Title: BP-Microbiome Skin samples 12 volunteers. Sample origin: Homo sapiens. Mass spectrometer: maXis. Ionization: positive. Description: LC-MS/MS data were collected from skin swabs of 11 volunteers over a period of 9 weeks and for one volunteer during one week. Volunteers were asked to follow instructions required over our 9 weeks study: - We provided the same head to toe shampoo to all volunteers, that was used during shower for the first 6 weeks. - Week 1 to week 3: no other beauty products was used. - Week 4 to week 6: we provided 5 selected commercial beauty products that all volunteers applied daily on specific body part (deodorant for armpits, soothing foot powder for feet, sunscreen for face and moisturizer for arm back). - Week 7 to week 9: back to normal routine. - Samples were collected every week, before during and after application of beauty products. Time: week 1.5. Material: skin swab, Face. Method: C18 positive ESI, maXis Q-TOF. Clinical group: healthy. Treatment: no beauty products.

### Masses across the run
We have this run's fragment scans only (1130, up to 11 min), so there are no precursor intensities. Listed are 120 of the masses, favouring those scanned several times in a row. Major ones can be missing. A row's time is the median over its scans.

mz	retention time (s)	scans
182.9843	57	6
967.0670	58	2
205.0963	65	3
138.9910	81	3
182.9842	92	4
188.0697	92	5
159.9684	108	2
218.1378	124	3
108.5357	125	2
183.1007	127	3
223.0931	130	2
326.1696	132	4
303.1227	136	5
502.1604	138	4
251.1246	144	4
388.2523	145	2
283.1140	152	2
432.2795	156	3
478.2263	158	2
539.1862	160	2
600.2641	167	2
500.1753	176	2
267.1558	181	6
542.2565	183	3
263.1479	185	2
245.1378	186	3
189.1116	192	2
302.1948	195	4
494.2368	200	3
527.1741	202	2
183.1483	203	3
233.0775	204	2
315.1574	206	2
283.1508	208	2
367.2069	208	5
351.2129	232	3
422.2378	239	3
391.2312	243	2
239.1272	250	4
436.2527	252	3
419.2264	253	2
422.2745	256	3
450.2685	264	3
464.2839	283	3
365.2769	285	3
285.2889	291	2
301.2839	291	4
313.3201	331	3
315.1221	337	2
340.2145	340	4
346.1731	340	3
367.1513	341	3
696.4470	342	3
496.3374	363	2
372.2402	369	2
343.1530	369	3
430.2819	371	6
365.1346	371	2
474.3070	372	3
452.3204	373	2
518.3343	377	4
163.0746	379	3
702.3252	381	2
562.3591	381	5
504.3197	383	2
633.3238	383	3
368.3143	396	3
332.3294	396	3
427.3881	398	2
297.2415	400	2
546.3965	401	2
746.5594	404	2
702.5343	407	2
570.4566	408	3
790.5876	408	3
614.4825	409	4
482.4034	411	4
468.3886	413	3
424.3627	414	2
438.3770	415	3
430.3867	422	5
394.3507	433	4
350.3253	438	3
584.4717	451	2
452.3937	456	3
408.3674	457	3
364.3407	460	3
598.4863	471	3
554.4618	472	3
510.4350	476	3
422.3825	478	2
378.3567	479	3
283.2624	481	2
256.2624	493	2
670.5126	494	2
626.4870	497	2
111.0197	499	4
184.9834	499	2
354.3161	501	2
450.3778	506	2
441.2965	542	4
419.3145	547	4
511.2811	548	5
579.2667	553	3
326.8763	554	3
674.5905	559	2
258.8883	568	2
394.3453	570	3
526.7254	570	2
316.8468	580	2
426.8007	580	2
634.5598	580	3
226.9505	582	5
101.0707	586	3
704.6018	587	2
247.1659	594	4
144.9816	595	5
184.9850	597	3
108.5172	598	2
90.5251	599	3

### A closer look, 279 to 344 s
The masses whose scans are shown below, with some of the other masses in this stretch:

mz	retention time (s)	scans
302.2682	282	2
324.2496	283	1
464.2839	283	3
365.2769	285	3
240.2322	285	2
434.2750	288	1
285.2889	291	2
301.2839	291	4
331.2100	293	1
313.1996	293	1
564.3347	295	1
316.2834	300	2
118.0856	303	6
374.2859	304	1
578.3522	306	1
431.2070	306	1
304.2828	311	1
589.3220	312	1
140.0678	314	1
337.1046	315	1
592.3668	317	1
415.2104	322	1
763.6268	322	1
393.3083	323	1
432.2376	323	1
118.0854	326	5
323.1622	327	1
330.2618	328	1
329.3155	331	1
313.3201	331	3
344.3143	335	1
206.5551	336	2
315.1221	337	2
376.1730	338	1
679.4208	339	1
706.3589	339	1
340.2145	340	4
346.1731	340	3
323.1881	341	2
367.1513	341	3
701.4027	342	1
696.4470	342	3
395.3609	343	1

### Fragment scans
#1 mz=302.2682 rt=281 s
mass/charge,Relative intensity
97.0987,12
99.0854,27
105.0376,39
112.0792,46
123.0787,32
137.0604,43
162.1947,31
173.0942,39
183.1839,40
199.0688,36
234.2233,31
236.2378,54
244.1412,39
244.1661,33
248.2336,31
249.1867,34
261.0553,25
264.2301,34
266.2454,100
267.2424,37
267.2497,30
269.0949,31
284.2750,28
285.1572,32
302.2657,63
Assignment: Best ion formula, uncertain: C17H36NO3+. A better scan would help confirm this. Much of the strong signal is not assigned to this ion.

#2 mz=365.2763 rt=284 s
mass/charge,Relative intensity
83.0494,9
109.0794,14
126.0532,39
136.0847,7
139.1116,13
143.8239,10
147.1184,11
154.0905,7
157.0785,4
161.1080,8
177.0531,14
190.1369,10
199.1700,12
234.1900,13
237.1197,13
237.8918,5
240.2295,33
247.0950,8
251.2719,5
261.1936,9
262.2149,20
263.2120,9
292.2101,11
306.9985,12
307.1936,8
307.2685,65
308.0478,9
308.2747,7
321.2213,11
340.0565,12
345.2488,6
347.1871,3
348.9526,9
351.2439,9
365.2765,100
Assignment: Best ion formula, uncertain: C19H38N2NaO3+. A better scan would help confirm this.

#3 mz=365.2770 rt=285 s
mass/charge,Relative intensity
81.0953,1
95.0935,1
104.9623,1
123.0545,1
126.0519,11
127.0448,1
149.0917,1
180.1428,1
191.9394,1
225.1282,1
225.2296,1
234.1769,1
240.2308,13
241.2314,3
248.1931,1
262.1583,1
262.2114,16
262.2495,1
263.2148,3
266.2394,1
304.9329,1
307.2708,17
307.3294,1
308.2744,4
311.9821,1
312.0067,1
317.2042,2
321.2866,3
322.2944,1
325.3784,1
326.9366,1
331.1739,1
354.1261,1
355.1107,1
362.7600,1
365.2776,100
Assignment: [M+Na]+ of C19H38N2O3: Lauramidopropyl betaine, CCCCCCCCCCCC(=O)NCCC[N+](C)(C)CC(=O)[O-], or an isomer much like it. A better scan would help confirm this.
Fragment ions: 123.0545 C6H7N2O+; 126.0519 C4H9NNaO2+; 149.0917 C5H13N2O3+; 240.2308 C15H30NO+; 262.2495 C16H33NNa+; 307.2708 C17H36N2NaO+; 321.2866 C18H38N2NaO+; 365.2776 C19H38N2NaO3+ (precursor)

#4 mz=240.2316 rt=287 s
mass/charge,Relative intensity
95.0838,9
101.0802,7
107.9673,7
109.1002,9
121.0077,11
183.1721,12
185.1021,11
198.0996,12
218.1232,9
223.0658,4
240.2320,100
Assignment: Ion formula C15H30NO+; adduct and structure open. May be an in-source fragment.

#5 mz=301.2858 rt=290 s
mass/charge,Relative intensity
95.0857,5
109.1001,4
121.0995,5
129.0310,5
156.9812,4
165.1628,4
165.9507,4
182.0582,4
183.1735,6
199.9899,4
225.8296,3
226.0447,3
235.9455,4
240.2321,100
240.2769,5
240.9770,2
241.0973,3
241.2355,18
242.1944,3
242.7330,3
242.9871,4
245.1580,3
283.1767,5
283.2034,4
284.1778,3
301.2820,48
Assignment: Likely formula C17H36N2O2 ([M+H]+, ion C17H37N2O2+). A better scan would help confirm this.
Fragment ions: 95.0857 C7H11+; 165.1628 C12H21+; 183.1735 C12H23O+; 240.2321 C15H30NO+; 301.2820 C17H37N2O2+ (precursor)
Chance of each structure: 0.23 lauramidopropyl dimethylamine oxide, CCCCCCCCCCCC(=O)NCCC[N+](C)(C)[O-] as [M+H]+; 0.06 N-[3-(2-aminoethoxy)propyl]dodecanamide, CCCCCCCCCCCC(=O)NCCCOCCN as [M+H]+; 0.05 3-(dodecanoylamino)propyl-hydroxy-dimethylazanium, CCCCCCCCCCCC(=O)NCCC[N+](C)(C)O as [M]+; 0.04 N-[3-(1-hydroxyethylamino)propyl]dodecanamide, CCCCCCCCCCCC(=O)NCCCNC(C)O as [M+H]+; 0.04 N-[3-(2-hydroxyethylamino)propyl]dodecanamide, CCCCCCCCCCCC(=O)NCCCNCCO as [M+H]+; 0.58 something else

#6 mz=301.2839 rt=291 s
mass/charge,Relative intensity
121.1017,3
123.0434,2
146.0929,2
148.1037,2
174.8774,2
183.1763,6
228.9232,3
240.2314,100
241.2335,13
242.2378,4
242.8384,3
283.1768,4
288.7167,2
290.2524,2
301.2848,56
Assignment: Likely formula C17H36N2O2 ([M+H]+, ion C17H37N2O2+). A better scan would help confirm this.
Fragment ions: 240.2314 C15H30NO+; 301.2848 C17H37N2O2+ (precursor)
Chance of each structure: 0.23 lauramidopropyl dimethylamine oxide, CCCCCCCCCCCC(=O)NCCC[N+](C)(C)[O-] as [M+H]+; 0.06 N-[3-(2-aminoethoxy)propyl]dodecanamide, CCCCCCCCCCCC(=O)NCCCOCCN as [M+H]+; 0.05 3-(dodecanoylamino)propyl-hydroxy-dimethylazanium, CCCCCCCCCCCC(=O)NCCC[N+](C)(C)O as [M]+; 0.04 N-[3-(1-hydroxyethylamino)propyl]dodecanamide, CCCCCCCCCCCC(=O)NCCCNC(C)O as [M+H]+; 0.04 N-[3-(2-hydroxyethylamino)propyl]dodecanamide, CCCCCCCCCCCC(=O)NCCCNCCO as [M+H]+; 0.58 something else

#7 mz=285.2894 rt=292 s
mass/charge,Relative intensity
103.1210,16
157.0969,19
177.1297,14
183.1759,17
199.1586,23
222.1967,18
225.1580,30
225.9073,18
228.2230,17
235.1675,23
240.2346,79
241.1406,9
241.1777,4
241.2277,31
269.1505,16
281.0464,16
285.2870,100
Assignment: Ion formula C17H37N2O+; adduct and structure open. A better scan would help confirm this. Much of the strong signal is not assigned to this ion.

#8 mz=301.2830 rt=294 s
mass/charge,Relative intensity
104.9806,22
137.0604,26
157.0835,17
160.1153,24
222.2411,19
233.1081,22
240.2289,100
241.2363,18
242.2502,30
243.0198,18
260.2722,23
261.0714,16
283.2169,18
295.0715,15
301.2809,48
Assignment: Best ion formula, uncertain: C17H37N2O2+. A better scan would help confirm this. Much of the strong signal is not assigned to this ion.

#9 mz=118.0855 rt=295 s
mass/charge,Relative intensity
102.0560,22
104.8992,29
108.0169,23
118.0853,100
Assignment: Best ion formula, uncertain: C5H12NO2+.

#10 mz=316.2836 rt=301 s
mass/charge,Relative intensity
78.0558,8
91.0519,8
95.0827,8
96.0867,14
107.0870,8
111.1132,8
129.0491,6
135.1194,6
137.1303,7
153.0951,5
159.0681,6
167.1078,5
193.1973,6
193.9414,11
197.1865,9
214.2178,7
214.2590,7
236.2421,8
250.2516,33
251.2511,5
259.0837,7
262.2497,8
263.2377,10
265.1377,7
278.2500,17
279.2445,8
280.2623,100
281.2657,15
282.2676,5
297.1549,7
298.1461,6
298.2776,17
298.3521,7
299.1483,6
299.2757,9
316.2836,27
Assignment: Best ion formula, uncertain: C18H38NO3+.
Fragment ions: 78.0558 C2H8NO2+; 167.1078 C10H15O2+; 214.2178 C13H28NO+; 250.2516 C17H32N+; 263.2377 C18H31O+; 280.2623 C18H34NO+; 316.2836 C18H38NO3+ (precursor)

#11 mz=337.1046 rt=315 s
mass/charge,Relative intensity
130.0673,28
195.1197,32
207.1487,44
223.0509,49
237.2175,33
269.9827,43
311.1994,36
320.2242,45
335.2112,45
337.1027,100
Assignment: Best ion formula, uncertain: C18H18NaO5+. This ion alone may not settle the call. Much of the strong signal is not assigned to this ion.

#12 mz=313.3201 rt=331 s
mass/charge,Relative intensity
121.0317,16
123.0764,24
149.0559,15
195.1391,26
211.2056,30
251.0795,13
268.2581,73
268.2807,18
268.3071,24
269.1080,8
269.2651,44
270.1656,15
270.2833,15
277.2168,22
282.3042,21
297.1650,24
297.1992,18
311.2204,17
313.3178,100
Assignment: Best ion formula, uncertain: C19H41N2O+. A better scan would help confirm this. Much of the strong signal is not assigned to this ion.

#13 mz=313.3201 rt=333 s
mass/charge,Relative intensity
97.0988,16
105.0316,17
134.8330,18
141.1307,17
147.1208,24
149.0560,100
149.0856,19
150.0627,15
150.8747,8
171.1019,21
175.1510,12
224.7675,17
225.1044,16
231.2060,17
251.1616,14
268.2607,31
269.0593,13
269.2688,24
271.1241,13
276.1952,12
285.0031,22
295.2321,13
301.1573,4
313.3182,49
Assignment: Ion formula C19H41N2O+; adduct and structure open. A better scan would help confirm this. Much of the strong signal is not assigned to this ion.

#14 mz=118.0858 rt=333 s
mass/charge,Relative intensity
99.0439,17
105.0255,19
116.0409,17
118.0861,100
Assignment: Best ion formula, uncertain: C5H12NO2+.

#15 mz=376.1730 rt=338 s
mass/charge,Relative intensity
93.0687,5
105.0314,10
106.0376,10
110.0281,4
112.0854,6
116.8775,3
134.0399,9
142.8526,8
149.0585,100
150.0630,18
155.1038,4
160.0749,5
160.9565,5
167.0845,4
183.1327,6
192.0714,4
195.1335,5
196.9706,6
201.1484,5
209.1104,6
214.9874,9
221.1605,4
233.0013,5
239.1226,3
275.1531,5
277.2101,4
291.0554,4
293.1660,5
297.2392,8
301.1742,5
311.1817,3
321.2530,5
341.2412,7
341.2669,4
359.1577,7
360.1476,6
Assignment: [M+NH4]+ of C20H22O6, probably Triethylene glycol dibenzoate, O=C(OCCOCCOCCOC(=O)c1ccccc1)c1ccccc1. Class: Benzene and substituted derivatives. A better scan would help confirm this.
Fragment ions: 93.0687 C7H9+; 149.0585 C9H9O2+ (*CCOC(=O)c1ccccc1); 160.0749 C10H10NO+; 167.0845 C13H11+; 201.1484 C11H21O3+
Chance of each structure for C20H22O6 [M+NH4]+: 0.89 Triethylene glycol dibenzoate, O=C(OCCOCCOCCOC(=O)c1ccccc1)c1ccccc1; 0.11 something else

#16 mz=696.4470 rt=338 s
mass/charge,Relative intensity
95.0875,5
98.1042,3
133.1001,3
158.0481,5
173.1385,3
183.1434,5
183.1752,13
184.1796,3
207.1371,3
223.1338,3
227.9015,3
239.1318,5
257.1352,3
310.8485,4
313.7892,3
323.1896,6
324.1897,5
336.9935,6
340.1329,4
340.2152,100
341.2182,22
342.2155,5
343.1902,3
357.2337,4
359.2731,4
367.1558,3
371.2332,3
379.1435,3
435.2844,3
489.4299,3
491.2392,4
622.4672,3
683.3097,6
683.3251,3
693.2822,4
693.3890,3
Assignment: Formula candidates: C34H67NO11P+, score 0.10. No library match.

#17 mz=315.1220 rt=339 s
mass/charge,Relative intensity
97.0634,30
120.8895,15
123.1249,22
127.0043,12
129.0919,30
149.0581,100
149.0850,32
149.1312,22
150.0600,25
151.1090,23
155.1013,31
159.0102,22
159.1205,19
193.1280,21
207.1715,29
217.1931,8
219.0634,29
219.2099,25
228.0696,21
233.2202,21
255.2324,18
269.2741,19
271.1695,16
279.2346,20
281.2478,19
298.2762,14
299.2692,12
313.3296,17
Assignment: Best ion formula, uncertain: C18H19O5+. A better scan would help confirm this. Much of the strong signal is not assigned to this ion.

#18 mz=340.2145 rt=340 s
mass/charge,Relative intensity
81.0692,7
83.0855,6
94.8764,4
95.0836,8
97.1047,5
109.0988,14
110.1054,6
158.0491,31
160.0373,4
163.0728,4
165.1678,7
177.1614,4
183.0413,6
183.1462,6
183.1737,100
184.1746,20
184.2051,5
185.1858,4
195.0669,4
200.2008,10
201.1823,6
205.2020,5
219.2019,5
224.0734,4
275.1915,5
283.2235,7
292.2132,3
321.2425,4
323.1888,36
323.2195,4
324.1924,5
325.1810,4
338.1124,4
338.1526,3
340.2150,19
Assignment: Best ion formula, uncertain: C15H34NO5S+. This ion alone may not settle the call.
Fragment ions: 81.0692 C6H9+; 83.0855 C6H11+; 183.1737 C12H23O+; 184.2051 C12H26N+; 200.2008 C12H26NO+; 323.1888 C15H31O5S+; 340.2150 C15H34NO5S+ (precursor)

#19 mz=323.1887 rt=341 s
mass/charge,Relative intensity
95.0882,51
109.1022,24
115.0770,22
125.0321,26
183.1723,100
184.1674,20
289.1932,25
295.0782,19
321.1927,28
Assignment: Best ion formula, uncertain: C15H31O5S+. Much of the strong signal is not assigned to this ion.

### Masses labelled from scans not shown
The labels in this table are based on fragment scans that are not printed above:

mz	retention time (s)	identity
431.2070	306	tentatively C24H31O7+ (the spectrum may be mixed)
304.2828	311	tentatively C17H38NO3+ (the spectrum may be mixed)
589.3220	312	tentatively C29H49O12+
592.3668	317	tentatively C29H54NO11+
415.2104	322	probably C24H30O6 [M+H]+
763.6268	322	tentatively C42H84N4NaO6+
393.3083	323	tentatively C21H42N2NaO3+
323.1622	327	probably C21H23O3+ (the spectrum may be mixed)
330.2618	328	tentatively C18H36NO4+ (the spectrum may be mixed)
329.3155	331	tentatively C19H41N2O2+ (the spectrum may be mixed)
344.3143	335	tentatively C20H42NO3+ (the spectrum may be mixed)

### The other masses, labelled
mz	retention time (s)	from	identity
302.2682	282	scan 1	tentatively C17H36NO3+ (the spectrum may be mixed)
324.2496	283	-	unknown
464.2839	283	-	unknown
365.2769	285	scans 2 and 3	likely Lauramidopropyl betaine or an isomer, C19H38N2O3 [M+Na]+, usually a lab contaminant
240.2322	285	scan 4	probably C15H30NO+
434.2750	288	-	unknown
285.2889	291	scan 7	probably C17H37N2O+ (the spectrum may be mixed)
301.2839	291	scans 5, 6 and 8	probably C17H36N2O2 [M+H]+
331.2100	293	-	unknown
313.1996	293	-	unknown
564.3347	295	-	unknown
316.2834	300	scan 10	tentatively C18H38NO3+
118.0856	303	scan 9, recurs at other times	tentatively C5H12NO2+ (perhaps background, or a peak's tail)
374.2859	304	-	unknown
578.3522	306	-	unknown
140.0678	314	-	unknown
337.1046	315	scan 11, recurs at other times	tentatively C18H18NaO5+ (the spectrum may be mixed) (perhaps background, or a peak's tail)
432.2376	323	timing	probably [M+NH4]+ of the molecule that gives 415.2104 (C24H30O6)
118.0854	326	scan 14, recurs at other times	tentatively C5H12NO2+ (perhaps background, or a peak's tail)
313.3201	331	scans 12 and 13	tentatively C19H41N2O+ (the spectrum may be mixed)
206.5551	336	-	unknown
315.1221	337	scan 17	tentatively C18H19O5+ (the spectrum may be mixed)
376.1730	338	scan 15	likely Triethylene glycol dibenzoate, C20H22O6 [M+NH4]+, usually a lab contaminant
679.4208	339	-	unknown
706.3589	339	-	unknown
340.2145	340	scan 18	tentatively C15H34NO5S+
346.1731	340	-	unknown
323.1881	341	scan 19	tentatively C15H31O5S+ (the spectrum may be mixed)
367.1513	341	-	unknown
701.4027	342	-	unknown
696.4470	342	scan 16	unknown
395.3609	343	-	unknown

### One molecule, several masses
- At 322 s, 2 masses probably come from one molecule, C24H30O6: 415.2104 [M+H]+ and 432.2376 [M+NH4]+.